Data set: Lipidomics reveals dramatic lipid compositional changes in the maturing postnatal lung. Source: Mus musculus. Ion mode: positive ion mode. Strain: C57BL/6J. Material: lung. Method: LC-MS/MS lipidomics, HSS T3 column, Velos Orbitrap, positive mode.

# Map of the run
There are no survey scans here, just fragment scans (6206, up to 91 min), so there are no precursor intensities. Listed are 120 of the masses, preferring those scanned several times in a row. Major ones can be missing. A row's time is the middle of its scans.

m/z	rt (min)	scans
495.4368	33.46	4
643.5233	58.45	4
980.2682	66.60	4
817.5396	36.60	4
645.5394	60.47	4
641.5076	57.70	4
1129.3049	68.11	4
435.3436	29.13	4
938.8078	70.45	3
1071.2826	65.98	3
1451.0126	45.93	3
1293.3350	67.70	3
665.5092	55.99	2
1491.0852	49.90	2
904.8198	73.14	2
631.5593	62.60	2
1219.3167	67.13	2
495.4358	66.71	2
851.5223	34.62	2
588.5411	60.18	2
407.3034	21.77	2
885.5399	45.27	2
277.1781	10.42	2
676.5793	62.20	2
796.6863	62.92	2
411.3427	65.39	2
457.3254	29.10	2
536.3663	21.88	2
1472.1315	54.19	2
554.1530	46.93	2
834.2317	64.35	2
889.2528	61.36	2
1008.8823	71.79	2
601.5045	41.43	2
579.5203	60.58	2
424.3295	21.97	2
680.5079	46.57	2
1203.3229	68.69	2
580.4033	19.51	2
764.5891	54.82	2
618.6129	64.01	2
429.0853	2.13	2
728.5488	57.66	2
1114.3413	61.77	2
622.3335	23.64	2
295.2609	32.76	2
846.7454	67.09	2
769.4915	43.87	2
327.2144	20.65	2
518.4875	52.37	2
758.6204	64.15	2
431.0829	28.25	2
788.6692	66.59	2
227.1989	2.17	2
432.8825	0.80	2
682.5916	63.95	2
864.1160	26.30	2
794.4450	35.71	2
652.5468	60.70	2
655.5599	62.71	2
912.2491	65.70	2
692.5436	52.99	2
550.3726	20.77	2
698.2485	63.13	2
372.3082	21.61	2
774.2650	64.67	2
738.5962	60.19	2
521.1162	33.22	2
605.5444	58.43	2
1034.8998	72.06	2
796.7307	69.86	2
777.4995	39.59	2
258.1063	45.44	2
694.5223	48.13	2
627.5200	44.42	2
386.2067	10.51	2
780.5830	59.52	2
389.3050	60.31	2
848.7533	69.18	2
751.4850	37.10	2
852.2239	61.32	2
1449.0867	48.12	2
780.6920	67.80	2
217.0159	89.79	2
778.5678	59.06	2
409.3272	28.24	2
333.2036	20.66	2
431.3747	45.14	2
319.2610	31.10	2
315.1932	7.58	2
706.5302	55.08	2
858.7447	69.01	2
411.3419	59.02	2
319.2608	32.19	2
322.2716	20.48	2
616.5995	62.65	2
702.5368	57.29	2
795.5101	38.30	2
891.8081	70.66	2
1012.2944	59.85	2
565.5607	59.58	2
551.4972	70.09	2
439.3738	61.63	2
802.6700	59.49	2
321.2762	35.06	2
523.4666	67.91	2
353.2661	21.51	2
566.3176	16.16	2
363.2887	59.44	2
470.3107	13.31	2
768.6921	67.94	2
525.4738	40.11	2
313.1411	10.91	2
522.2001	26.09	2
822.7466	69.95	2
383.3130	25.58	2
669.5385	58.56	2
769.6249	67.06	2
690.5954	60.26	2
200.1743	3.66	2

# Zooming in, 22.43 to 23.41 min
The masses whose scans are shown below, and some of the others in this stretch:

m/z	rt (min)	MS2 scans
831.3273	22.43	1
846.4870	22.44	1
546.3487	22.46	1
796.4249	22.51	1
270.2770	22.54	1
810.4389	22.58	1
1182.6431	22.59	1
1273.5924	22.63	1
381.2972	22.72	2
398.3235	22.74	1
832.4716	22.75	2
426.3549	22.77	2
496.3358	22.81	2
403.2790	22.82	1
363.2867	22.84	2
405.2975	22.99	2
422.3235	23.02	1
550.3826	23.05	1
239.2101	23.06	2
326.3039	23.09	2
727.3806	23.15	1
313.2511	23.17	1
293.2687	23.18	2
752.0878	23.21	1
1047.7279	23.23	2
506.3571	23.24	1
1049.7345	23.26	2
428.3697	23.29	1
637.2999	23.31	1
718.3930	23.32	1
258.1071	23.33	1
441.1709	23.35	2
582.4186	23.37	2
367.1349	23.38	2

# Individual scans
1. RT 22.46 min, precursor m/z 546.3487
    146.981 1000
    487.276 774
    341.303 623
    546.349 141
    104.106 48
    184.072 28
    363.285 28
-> Tentative: LPC 18:0 (C26H54NO7P, [M+Na]+). Class: lysophosphatidylcholine.

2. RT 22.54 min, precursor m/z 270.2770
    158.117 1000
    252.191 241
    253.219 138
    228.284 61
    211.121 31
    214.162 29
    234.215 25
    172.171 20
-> Ion formula probably C17H36NO+. Much of the strong signal is not assigned to this ion.

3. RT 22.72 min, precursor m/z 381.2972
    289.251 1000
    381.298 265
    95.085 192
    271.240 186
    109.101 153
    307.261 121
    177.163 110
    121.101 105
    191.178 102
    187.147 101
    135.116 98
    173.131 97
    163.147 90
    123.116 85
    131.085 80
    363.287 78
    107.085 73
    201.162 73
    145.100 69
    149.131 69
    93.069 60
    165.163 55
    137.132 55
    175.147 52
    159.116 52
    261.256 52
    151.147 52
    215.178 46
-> Fragments: 307.261 C20H35O2+, 289.251 C20H33O+, 271.240 C20H31+, 177.163 C13H21+, 109.101 C8H13+, 95.085 C7H11+. Ion C23H41O4+, likely [M+H]+ of C23H40O4; structure open. (p = 0.95) Likely class: Glycerolipids.

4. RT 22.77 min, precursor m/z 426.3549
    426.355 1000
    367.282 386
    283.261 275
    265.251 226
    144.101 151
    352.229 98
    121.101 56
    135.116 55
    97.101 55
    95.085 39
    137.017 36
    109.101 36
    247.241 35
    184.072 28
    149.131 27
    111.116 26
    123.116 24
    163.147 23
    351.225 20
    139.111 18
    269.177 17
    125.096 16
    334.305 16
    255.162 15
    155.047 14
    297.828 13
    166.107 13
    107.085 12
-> Ion formula C25H48NO4+; adduct and structure open. (p = 1.00) Likely class: Fatty Acyls.

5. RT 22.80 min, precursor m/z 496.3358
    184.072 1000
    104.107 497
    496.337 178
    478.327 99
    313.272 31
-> Fragments are those of a lysophosphatidylcholine. Mass fits LPC 16:0, C24H50NO7P, as [M+H]+. Branching and the place of the chain on the backbone are not determined.

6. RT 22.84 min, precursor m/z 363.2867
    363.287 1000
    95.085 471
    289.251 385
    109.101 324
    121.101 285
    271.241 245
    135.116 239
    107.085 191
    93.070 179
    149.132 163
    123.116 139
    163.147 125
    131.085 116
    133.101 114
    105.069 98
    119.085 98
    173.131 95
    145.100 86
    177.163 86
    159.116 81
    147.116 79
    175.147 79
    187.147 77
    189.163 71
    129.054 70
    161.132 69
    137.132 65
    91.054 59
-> Assigned ions: 289.251 C20H33O+, 121.101 C9H13+, 109.101 C8H13+, 95.085 C7H11+. [M+H-H2O]+ of MG 20:3, C23H40O4. (p = 0.93)

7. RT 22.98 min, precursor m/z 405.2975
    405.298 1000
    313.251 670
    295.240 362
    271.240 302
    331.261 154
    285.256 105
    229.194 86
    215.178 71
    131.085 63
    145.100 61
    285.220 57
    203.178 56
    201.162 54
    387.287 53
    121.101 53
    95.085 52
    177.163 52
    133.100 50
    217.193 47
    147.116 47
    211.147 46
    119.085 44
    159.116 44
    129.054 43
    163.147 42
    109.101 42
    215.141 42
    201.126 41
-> Fragments: 313.251 C22H33O+, 295.240 C22H31+, 271.240 C20H31+. Ion formula C25H41O4+; adduct and structure open. (p = 0.94)

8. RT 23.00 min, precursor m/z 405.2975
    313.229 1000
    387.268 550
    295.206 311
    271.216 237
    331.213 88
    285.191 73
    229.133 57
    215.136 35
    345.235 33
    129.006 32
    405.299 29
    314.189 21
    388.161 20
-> Ion formula C25H41O4+; adduct and structure open. This scan alone may not settle the call. Much of the strong signal is not assigned to this ion.

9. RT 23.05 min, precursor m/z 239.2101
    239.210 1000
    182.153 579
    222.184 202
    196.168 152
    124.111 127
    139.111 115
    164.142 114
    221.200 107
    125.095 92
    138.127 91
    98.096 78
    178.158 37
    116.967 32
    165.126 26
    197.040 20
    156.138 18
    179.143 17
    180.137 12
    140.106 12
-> Ion C14H27N2O+, likely [M+H]+ of C14H26N2O; structure open. (p = 0.72)

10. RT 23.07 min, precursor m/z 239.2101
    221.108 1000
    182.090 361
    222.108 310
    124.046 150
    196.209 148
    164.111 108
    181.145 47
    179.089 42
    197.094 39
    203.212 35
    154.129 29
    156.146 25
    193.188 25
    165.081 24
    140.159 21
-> Ion formula C14H27N2O+; adduct and structure open. This scan alone may not settle the call. Much of the strong signal is not assigned to this ion.

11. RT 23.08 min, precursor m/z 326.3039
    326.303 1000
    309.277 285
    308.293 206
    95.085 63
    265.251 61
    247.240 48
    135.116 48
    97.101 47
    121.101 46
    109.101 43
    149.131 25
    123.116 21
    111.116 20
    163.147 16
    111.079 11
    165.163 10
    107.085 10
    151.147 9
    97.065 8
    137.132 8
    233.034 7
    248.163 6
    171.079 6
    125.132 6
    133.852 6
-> Assigned product ions: 309.277 C20H37O2+, 308.293 C20H38NO+. Ion formula C20H40NO2+; adduct and structure open. (p = 1.00) Likely class: Organonitrogen compounds.

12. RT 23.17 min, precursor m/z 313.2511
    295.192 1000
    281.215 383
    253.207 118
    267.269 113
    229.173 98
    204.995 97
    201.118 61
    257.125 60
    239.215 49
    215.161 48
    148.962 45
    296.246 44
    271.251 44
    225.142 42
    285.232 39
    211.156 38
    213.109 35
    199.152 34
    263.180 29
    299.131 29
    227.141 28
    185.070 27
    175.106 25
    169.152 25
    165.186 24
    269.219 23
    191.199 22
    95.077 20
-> Ion formula probably C22H33O+. This scan alone may not settle the call. Much of the strong signal is not assigned to this ion.

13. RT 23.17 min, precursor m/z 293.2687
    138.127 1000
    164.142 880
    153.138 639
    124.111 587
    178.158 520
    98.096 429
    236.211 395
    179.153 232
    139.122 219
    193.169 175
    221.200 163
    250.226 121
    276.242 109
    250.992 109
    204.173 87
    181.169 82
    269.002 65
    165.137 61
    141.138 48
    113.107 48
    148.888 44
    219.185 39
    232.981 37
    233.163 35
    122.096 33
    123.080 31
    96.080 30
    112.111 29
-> Ion C17H33N4+, likely [M+H]+ of C17H32N4; structure open. (p = 0.95)

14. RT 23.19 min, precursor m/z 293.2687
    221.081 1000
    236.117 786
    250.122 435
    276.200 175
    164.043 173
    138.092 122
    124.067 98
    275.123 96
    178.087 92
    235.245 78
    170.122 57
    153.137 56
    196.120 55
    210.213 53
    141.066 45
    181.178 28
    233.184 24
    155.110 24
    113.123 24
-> Ion formula C17H33N4+; adduct and structure open. This scan alone may not settle the call. Much of the strong signal is not assigned to this ion.

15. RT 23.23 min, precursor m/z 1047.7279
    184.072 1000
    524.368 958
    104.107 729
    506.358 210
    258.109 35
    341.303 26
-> Ion formula C52H109N2O14P2+; adduct and structure open. (p = 0.99) Likely class: Glycerophospholipids.

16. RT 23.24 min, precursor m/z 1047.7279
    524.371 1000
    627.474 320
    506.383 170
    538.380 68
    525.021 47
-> Ion formula C52H109N2O14P2+; adduct and structure open. Much of the strong signal is not assigned to this ion.

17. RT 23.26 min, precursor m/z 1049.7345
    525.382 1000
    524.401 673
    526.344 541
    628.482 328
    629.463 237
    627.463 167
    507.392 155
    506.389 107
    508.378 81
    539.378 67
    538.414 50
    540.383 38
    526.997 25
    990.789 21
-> Ion formula probably C52H109N2O14P2+. What was isolated is the M+2 isotope of that ion.

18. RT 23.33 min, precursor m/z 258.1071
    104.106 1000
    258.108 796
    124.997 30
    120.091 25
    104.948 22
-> Ion formula probably C8H21NO6P+. (p = 0.84)

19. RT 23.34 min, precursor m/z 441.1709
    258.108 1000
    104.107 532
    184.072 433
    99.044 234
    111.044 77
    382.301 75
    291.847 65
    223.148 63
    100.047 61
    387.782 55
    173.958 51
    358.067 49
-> Small ions: 111.044 C6H7O2+, 104.107 C5H14NO+, 99.044 C5H7O2+. Commonly read as 104.107 (choline), though other structures fit. Ranked ion formulas (unconfirmed): C15H30N4O9P+ 0.08. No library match.

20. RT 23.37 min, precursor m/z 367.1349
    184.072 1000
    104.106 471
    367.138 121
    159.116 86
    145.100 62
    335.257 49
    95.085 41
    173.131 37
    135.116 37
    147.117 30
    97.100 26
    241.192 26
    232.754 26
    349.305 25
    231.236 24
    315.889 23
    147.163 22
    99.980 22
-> The ion at 184.072 would be the monomer if this is a proton-bound dimer. Small ions: 159.116 C12H15+, 145.100 C11H13+, 104.106 C5H14NO+. Commonly read as 104.106 (choline), though other structures fit. No confident formula. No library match.

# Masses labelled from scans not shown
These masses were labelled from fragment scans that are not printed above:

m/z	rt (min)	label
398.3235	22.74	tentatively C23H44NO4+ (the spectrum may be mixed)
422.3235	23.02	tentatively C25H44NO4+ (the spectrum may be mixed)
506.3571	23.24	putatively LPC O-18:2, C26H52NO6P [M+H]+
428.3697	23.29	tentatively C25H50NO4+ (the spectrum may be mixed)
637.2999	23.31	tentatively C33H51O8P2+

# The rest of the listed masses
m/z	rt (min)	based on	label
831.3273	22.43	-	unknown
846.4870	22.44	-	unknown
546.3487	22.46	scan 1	tentatively LPC 18:0 or an isomer, C26H54NO7P [M+Na]+
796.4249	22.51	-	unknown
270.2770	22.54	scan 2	tentatively C17H36NO+ (the spectrum may be mixed)
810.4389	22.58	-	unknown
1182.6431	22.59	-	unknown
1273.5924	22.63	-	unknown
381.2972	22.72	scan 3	probably C23H40O4 [M+H]+
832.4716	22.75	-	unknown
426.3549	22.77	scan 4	C25H48NO4+
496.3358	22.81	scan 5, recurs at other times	LPC 16:0, C24H50NO7P [M+H]+ (perhaps background, or a peak's tail)
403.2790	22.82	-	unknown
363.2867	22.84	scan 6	MG 20:3, C23H40O4 [M+H-H2O]+
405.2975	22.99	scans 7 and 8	C25H41O4+
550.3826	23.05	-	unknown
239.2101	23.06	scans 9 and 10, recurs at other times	probably C14H26N2O [M+H]+ (perhaps background, or a peak's tail)
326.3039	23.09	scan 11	C20H40NO2+
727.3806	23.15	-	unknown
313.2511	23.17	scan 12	tentatively C22H33O+ (the spectrum may be mixed)
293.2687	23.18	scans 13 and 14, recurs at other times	probably C17H32N4 [M+H]+ (perhaps background, or a peak's tail)
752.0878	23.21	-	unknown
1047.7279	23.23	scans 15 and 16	C52H109N2O14P2+
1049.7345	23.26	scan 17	perhaps an isotope peak of C52H109N2O14P2+
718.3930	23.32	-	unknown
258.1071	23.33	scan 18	tentatively C8H21NO6P+
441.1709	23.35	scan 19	unknown
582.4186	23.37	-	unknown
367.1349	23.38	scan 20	unknown